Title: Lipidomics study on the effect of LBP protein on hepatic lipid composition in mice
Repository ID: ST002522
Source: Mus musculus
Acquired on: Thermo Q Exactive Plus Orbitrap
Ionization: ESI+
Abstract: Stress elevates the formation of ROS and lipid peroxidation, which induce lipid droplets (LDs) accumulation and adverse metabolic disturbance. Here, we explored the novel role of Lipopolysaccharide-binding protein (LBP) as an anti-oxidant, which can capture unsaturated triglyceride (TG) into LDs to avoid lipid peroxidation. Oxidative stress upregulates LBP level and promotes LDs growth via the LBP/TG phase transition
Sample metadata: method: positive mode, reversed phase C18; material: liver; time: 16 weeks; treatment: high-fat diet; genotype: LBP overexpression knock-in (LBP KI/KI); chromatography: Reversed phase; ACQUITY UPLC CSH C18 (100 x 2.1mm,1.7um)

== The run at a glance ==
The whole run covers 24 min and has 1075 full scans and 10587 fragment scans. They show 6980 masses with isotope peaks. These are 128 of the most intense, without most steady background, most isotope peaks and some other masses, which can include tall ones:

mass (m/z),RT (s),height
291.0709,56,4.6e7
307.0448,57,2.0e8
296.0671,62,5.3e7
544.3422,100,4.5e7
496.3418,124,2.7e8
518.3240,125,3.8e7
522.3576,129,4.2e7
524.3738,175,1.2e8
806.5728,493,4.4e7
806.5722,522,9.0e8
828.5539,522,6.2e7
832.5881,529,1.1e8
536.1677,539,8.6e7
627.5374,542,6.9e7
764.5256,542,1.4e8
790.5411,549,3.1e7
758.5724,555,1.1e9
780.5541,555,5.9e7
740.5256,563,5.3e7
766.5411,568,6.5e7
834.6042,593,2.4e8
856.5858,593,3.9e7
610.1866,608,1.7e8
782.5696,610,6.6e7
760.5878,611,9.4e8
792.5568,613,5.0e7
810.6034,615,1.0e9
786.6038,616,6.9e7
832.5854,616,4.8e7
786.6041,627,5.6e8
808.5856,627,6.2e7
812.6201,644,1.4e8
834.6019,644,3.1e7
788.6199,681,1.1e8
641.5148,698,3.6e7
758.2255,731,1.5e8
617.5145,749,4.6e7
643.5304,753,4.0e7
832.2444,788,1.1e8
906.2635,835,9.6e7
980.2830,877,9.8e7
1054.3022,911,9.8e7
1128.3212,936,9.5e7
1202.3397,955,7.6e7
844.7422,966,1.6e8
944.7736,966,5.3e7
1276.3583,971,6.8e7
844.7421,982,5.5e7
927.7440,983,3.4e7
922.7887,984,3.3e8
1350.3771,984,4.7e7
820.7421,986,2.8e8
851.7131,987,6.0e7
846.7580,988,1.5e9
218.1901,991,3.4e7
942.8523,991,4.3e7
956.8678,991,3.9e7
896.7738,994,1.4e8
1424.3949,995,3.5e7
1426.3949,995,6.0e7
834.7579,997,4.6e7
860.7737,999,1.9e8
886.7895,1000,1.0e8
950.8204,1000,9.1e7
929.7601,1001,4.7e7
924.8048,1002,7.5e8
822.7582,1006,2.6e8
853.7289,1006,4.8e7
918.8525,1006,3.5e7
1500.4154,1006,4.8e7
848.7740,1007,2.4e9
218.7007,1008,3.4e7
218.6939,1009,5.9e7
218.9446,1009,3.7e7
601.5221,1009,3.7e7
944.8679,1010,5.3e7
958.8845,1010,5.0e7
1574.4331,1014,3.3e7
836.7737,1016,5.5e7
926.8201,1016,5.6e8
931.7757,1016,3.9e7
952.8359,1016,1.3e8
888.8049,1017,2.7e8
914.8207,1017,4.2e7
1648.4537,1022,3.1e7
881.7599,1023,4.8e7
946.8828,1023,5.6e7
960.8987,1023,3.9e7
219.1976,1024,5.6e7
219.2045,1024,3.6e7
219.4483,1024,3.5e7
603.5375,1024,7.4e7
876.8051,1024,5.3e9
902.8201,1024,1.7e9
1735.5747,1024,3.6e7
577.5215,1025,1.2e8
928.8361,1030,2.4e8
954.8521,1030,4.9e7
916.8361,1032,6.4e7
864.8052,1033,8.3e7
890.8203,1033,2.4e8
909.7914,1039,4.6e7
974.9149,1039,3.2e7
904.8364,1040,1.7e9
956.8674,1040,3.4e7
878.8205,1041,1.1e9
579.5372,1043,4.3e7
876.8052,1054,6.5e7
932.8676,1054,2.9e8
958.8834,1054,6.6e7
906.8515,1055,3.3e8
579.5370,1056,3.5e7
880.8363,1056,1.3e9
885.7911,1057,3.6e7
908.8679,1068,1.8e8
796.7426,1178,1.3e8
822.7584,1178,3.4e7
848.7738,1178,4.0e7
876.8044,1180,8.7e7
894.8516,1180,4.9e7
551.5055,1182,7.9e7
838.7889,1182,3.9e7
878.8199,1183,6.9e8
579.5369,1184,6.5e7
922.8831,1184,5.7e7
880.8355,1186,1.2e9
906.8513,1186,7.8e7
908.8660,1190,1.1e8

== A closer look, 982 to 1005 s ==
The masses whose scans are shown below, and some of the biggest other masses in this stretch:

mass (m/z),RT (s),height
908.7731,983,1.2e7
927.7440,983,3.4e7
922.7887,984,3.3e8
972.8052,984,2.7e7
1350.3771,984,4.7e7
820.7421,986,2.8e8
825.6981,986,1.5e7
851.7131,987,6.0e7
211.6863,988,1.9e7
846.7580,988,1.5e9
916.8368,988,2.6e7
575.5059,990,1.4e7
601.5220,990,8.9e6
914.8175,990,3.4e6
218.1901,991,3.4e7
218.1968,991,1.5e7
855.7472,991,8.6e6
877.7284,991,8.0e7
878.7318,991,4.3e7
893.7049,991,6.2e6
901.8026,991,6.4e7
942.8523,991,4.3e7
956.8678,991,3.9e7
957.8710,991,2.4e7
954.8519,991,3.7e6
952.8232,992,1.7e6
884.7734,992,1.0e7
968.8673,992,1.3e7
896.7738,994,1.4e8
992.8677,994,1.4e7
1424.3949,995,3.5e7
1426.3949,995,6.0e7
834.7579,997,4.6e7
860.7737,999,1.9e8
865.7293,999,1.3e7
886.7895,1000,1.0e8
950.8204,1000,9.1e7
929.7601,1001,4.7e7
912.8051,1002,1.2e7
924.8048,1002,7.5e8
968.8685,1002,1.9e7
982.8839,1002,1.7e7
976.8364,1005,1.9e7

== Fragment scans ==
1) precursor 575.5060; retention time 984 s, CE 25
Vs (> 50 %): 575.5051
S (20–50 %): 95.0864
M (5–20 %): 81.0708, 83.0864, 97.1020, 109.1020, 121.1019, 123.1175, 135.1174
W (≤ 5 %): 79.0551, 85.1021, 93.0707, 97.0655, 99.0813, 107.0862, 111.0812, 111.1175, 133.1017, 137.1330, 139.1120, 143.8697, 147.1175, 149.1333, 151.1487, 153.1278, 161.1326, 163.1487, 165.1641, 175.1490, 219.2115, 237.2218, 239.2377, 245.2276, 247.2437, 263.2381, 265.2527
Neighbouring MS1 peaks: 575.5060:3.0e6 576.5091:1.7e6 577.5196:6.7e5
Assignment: Likely formula C37H68O5 ([M+H-H2O]+, ion C37H67O4+). Confidence 0.91. Class: Glycerolipids.
Peak assignments:
79.0551 C6H7+
81.0708 C6H9+
83.0864 C6H11+
85.1021 C6H13+
93.0707 C7H9+
95.0864 C7H11+
97.0655 C6H9O+
97.1020 C7H13+
99.0813 C6H11O+
107.0862 C8H11+
109.1020 C8H13+
111.0812 C7H11O+
111.1175 C8H15+
121.1019 C9H13+
123.1175 C9H15+
133.1017 C10H13+
135.1174 C10H15+
137.1330 C10H17+
139.1120 C9H15O+
147.1175 C11H15+
149.1333 C11H17+
151.1487 C11H19+
153.1278 C10H17O+
163.1487 C12H19+
165.1641 C12H21+
175.1490 C13H19+
245.2276 C18H29+
247.2437 C18H31+
263.2381 C18H31O+
575.5051 precursor

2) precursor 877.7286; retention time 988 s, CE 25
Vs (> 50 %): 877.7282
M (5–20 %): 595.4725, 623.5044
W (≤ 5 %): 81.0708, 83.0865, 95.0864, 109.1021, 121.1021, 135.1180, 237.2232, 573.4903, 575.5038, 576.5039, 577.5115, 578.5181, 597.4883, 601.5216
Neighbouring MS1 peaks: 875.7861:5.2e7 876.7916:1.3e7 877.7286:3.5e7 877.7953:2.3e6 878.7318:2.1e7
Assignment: Likely formula C55H98O6 ([M+Na]+, ion C55H98NaO6+). Confidence 0.92. Class: Glycerolipids.
Peak assignments:
81.0708 C6H9+
83.0865 C6H11+
95.0864 C7H11+
109.1021 C8H13+
121.1021 C9H13+
135.1180 C10H15+
237.2232 C16H29O+
575.5038 C35H68NaO4+
595.4725 C37H64NaO4+
597.4883 C37H66NaO4+
623.5044 C39H68NaO4+
877.7282 precursor

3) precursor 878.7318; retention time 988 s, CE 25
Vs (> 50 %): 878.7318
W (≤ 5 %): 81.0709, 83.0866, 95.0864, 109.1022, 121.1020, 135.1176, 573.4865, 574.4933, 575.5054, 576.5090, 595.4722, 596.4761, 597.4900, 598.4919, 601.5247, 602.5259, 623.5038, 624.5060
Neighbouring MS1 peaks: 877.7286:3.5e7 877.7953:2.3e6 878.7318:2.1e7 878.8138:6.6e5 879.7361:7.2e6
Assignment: The ion is C55H98NaO6+. What was isolated is the M+1 isotope of that ion.

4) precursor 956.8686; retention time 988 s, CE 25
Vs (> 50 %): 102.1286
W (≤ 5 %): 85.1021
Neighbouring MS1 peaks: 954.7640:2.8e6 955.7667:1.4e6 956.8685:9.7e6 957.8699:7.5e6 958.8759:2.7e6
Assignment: Best ion formula, uncertain: C61H114NO6+. Confidence 0.88.

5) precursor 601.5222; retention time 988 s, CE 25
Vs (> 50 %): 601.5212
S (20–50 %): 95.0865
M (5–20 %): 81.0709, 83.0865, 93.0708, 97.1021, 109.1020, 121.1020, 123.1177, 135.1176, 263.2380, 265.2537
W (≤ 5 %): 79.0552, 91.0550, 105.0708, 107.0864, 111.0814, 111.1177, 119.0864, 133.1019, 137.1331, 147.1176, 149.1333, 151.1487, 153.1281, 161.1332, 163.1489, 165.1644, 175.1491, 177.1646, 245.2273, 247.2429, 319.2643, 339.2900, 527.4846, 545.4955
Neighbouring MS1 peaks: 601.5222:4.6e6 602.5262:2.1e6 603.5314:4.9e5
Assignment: Comes out with scan 2, which has this ion among its fragments, so it may be a piece formed before the scan. Without that clue: The ion is C39H69O4+. Confidence 1.00. Class: Glycerolipids.
Peak assignments:
79.0552 C6H7+
81.0709 C6H9+
83.0865 C6H11+
91.0550 C7H7+
93.0708 C7H9+
95.0865 C7H11+
97.1021 C7H13+
105.0708 C8H9+
107.0864 C8H11+
109.1020 C8H13+
111.0814 C7H11O+
111.1177 C8H15+
119.0864 C9H11+
121.1020 C9H13+
123.1177 C9H15+
133.1019 C10H13+
135.1176 C10H15+
137.1331 C10H17+
147.1176 C11H15+
149.1333 C11H17+
151.1487 C11H19+
153.1281 C10H17O+
161.1332 C12H17+
163.1489 C12H19+
165.1644 C12H21+
175.1491 C13H19+
177.1646 C13H21+
263.2380 C18H31O+
265.2537 C18H33O+
527.4846 C36H63O2+ loss of C3H6O2
545.4955 C36H65O3+ loss of C3H4O
601.5212 precursor

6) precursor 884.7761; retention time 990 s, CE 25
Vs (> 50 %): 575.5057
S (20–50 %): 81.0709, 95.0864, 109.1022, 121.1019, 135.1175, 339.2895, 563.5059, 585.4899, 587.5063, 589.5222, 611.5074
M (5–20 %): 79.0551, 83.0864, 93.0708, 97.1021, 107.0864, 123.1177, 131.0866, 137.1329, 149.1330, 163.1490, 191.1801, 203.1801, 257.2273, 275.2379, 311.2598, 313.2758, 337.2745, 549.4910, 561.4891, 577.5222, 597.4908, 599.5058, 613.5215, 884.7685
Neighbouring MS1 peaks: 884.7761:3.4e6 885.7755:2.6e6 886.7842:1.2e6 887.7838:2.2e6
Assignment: triacylglycerol; TG 53:5; C56H98O6; [M+NH4]+.
Peak assignments:
79.0551 C6H7+
81.0709 C6H9+
83.0864 C6H11+
93.0708 C7H9+
95.0864 C7H11+
97.1021 C7H13+
107.0864 C8H11+
109.1022 C8H13+
121.1019 C9H13+
123.1177 C9H15+
131.0866 C10H11+
135.1175 C10H15+
137.1329 C10H17+
149.1330 C11H17+
163.1490 C12H19+
191.1801 C14H23+
203.1801 C15H23+
311.2598 C19H35O3+
313.2758 C19H37O3+
549.4910 C35H65O4+
563.5059 C36H67O4+
575.5057 C37H67O4+
577.5222 C37H69O4+
587.5063 C38H67O4+
589.5222 C38H69O4+
597.4908 C39H65O4+
599.5058 C39H67O4+
611.5074 C40H67O4+
613.5215 C40H69O4+
884.7685 precursor

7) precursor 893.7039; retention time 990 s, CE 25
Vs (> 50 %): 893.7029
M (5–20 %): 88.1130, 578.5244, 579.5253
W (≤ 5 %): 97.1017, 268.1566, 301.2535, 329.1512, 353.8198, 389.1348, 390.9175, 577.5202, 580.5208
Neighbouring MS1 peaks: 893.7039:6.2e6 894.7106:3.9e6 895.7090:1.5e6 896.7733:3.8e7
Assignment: Elutes with scan 2, and together they fit one molecule, C55H98O6, as [M+Na]+ there and [M+K]+ here. The ion is then C55H98KO6+.

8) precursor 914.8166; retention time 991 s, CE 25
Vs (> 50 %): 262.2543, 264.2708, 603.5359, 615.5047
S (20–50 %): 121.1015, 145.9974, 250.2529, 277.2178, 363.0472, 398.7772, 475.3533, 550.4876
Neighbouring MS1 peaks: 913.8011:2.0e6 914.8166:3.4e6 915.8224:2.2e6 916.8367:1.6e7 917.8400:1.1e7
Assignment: The ion is C58H108NO6+. Confidence 0.91. Class: Glycerolipids. This scan alone may not settle the call.
Peak assignments:
121.1015 C9H13+
262.2543 C18H32N+
264.2708 C18H34N+
277.2178 C18H29O2+
550.4876 C34H64NO4+
615.5047 C39H67O5+

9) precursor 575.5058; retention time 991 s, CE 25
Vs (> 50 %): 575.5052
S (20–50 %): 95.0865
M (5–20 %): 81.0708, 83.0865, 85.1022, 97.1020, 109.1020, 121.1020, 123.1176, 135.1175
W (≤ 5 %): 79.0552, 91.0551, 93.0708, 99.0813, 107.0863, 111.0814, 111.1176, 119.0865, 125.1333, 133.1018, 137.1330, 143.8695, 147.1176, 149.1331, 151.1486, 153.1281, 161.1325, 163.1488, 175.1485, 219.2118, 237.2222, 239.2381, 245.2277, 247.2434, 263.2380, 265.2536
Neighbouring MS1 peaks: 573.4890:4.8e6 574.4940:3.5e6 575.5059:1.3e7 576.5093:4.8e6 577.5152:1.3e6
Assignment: Comes out with scan 2, which has this ion among its fragments, so it may be a piece formed before the scan. Going by this scan only: The ion is C37H67O4+. Confidence 1.00. Class: Glycerolipids.
Peak assignments:
79.0552 C6H7+
81.0708 C6H9+
83.0865 C6H11+
85.1022 C6H13+
91.0551 C7H7+
93.0708 C7H9+
95.0865 C7H11+
97.1020 C7H13+
99.0813 C6H11O+
107.0863 C8H11+
109.1020 C8H13+
111.0814 C7H11O+
111.1176 C8H15+
119.0865 C9H11+
121.1020 C9H13+
123.1176 C9H15+
125.1333 C9H17+
133.1018 C10H13+
135.1175 C10H15+
137.1330 C10H17+
147.1176 C11H15+
149.1331 C11H17+
151.1486 C11H19+
153.1281 C10H17O+
163.1488 C12H19+
219.2118 C16H27+
239.2381 C16H31O+
245.2277 C18H29+
247.2434 C18H31+
263.2380 C18H31O+
575.5052 precursor

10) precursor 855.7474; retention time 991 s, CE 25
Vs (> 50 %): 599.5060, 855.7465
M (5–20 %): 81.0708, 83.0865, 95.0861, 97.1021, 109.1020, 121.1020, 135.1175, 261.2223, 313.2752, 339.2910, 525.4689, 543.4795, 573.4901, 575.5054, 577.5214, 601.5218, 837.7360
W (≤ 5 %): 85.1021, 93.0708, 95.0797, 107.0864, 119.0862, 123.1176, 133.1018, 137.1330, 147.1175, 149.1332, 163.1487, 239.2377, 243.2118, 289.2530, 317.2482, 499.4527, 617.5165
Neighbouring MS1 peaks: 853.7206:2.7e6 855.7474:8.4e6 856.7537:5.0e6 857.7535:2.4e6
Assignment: Comes out with scan 2, and the two masses fit one molecule, C55H98O6, as [M+Na]+ there and [M+H]+ here. That would make the ion C55H99O6+.
Peak assignments:
81.0708 C6H9+
83.0865 C6H11+
85.1021 C6H13+
93.0708 C7H9+
95.0861 C7H11+
97.1021 C7H13+
107.0864 C8H11+
109.1020 C8H13+
119.0862 C9H11+
121.1020 C9H13+
123.1176 C9H15+
133.1018 C10H13+
135.1175 C10H15+
137.1330 C10H17+
147.1175 C11H15+
149.1332 C11H17+
163.1487 C12H19+
243.2118 C18H27+
261.2223 C18H29O+
313.2752 C19H37O3+
339.2910 C21H39O3+
525.4689 C36H61O2+
543.4795 C36H63O3+
573.4901 C37H65O4+
577.5214 C37H69O4+
599.5060 C39H67O4+
601.5218 C39H69O4+
617.5165 C39H69O5+
855.7465 precursor

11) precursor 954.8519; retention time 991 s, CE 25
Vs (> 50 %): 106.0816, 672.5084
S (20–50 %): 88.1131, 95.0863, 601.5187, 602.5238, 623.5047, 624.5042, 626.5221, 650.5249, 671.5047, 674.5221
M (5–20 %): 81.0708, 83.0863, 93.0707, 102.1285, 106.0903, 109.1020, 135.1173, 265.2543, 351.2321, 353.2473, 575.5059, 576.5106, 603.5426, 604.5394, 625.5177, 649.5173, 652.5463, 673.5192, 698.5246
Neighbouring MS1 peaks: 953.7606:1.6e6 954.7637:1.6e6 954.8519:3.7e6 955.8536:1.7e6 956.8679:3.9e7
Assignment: Best ion formula, uncertain: C61H112NO6+. This scan alone may not settle the call.

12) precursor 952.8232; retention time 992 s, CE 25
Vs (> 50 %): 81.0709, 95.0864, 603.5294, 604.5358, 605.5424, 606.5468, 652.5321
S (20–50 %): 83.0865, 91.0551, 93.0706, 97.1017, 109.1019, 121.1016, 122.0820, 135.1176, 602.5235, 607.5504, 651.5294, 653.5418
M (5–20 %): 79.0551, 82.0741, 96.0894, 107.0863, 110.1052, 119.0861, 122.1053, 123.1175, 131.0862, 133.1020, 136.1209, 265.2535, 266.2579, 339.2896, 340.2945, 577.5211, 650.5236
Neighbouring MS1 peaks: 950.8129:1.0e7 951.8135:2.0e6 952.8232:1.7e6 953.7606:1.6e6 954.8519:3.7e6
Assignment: Best ion formula, uncertain: C61H108NO6+. What was isolated is the M+2 isotope of that ion. Confidence 0.56.

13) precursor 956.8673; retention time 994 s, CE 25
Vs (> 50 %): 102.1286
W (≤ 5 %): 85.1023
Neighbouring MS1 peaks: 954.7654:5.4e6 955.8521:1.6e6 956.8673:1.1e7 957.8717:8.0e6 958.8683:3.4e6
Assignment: Best ion formula, uncertain: C61H114NO6+. Confidence 0.88.

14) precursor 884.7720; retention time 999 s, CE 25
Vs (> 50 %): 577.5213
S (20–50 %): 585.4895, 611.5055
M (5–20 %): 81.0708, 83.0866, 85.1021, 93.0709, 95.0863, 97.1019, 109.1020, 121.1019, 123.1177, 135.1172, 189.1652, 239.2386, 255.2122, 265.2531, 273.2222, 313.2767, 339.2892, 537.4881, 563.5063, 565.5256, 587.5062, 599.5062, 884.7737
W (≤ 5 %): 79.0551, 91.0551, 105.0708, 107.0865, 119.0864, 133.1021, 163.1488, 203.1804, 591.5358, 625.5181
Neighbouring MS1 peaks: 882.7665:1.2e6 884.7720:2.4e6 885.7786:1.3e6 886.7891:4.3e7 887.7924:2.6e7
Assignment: [M+NH4]+ of TG 53:5, C56H98O6 (rule-based lipid annotation).
Peak assignments:
79.0551 C6H7+
81.0708 C6H9+
83.0866 C6H11+
85.1021 C6H13+
91.0551 C7H7+
93.0709 C7H9+
95.0863 C7H11+
97.1019 C7H13+
107.0865 C8H11+
109.1020 C8H13+
119.0864 C9H11+
121.1019 C9H13+
123.1177 C9H15+
133.1021 C10H13+
135.1172 C10H15+
189.1652 C14H21+
203.1804 C15H23+
239.2386 C16H31O+
255.2122 C19H27+
313.2767 C19H37O3+
563.5063 C36H67O4+
587.5062 C38H67O4+
599.5062 C39H67O4+
884.7737 precursor

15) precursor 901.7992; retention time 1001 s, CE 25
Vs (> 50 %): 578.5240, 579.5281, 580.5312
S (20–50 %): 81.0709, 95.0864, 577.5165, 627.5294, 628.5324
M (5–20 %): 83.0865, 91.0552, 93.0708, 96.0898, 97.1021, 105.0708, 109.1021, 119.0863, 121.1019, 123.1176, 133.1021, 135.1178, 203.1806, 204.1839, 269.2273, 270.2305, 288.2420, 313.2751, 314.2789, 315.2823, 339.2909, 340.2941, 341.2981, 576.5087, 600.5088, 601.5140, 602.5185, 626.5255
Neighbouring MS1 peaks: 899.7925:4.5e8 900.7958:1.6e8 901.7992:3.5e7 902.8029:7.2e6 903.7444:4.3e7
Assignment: The ion is C56H105N2O6+. This ion alone may not settle the call. Confidence 0.97.
Peak assignments:
81.0709 C6H9+
83.0865 C6H11+
91.0552 C7H7+
93.0708 C7H9+
95.0864 C7H11+
97.1021 C7H13+
105.0708 C8H9+
109.1021 C8H13+
119.0863 C9H11+
121.1019 C9H13+
123.1176 C9H15+
133.1021 C10H13+
135.1178 C10H15+
203.1806 C15H23+
313.2751 C19H37O3+
315.2823 C21H35N2+
339.2909 C21H39O3+
341.2981 C23H37N2+
602.5185 C38H68NO4+
627.5294 C40H69NO4+•
628.5324 C40H70NO4+

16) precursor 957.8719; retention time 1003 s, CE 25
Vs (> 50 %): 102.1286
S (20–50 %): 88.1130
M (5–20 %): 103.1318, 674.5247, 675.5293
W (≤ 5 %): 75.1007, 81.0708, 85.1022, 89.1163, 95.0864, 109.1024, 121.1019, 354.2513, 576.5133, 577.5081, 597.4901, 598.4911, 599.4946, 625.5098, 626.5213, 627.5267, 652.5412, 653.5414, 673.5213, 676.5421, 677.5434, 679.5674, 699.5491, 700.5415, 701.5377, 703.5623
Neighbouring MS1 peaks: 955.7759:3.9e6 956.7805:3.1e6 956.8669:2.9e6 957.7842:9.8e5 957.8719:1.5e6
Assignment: Best ion formula, uncertain: C61H114NO6+. What was isolated is the M+1 isotope of that ion. Confidence 0.73.

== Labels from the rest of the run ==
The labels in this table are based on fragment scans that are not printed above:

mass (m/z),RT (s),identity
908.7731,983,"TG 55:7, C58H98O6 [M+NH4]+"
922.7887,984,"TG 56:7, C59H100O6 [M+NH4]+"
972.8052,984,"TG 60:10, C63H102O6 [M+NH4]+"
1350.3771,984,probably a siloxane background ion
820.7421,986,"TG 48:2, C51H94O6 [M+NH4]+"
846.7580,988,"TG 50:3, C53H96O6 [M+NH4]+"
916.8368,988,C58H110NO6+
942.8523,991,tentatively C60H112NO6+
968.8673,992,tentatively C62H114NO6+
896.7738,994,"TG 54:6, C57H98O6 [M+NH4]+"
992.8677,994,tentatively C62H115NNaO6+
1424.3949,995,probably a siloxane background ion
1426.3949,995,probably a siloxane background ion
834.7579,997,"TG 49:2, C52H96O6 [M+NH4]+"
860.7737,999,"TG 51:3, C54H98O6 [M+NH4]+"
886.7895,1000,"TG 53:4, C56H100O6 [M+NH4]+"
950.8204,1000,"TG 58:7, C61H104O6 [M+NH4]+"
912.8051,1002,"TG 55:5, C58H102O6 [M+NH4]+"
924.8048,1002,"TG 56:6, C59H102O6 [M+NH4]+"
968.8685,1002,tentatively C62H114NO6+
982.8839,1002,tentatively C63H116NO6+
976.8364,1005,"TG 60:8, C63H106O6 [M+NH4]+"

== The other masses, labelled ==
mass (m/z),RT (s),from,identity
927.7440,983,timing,probably [M+Na]+ of the molecule that gives 922.7887 (TG 56:7)
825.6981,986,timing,probably [M+Na]+ of the molecule that gives 820.7421 (TG 48:2)
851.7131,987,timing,probably [M+Na]+ of the molecule that gives 846.7580 (TG 50:3)
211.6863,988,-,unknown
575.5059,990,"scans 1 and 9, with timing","C37H67O4+, probably an in-source fragment of the molecule that gives 877.7284 (C55H98O6)"
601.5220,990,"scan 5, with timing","C39H69O4+, probably an in-source fragment of the molecule that gives 877.7284 (C55H98O6)"
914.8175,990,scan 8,probably C58H108NO6+
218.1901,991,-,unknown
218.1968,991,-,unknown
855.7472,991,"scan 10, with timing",probably [M+H]+ of the molecule that gives 877.7284 (C55H98O6)
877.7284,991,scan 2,probably C55H98O6 [M+Na]+
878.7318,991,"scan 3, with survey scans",probably an isotope peak of 877.7284
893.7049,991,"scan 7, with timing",probably [M+K]+ of the molecule that gives 877.7284 (C55H98O6)
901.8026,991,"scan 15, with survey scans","probably an isotope peak of 898.7887, and not the ion that its scan alone suggests"
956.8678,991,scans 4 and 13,tentatively C61H114NO6+
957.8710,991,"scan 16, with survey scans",probably an isotope peak of 956.8678
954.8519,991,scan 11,tentatively C61H112NO6+
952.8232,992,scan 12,perhaps an isotope peak of C61H108NO6+
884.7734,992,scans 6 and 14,"TG 53:5, C56H98O6 [M+NH4]+"
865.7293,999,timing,probably [M+Na]+ of the molecule that gives 860.7737 (TG 51:3)
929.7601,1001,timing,probably [M+Na]+ of the molecule that gives 924.8048 (TG 56:6)

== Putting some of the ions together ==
- At 984 s, 2 masses probably come from one molecule, TG 56:7 (C59H100O6): 922.7887 [M+NH4]+ and 927.7440 [M+Na]+.
- At 986 s, 2 masses probably come from one molecule, TG 48:2 (C51H94O6): 820.7421 [M+NH4]+ and 825.6981 [M+Na]+.
- At 988 s, 2 masses probably come from one molecule, TG 50:3 (C53H96O6): 846.7580 [M+NH4]+ and 851.7131 [M+Na]+.
- At 991 s, 5 masses probably come from one molecule, C55H98O6: 877.7284 [M+Na]+, 855.7472 [M+H]+, 893.7049 [M+K]+, 575.5059 fragment and 601.5220 fragment.
- At 999 s, 2 masses probably come from one molecule, TG 51:3 (C54H98O6): 860.7737 [M+NH4]+ and 865.7293 [M+Na]+.
- At 1002 s, 2 masses probably come from one molecule, TG 56:6 (C59H102O6): 924.8048 [M+NH4]+ and 929.7601 [M+Na]+.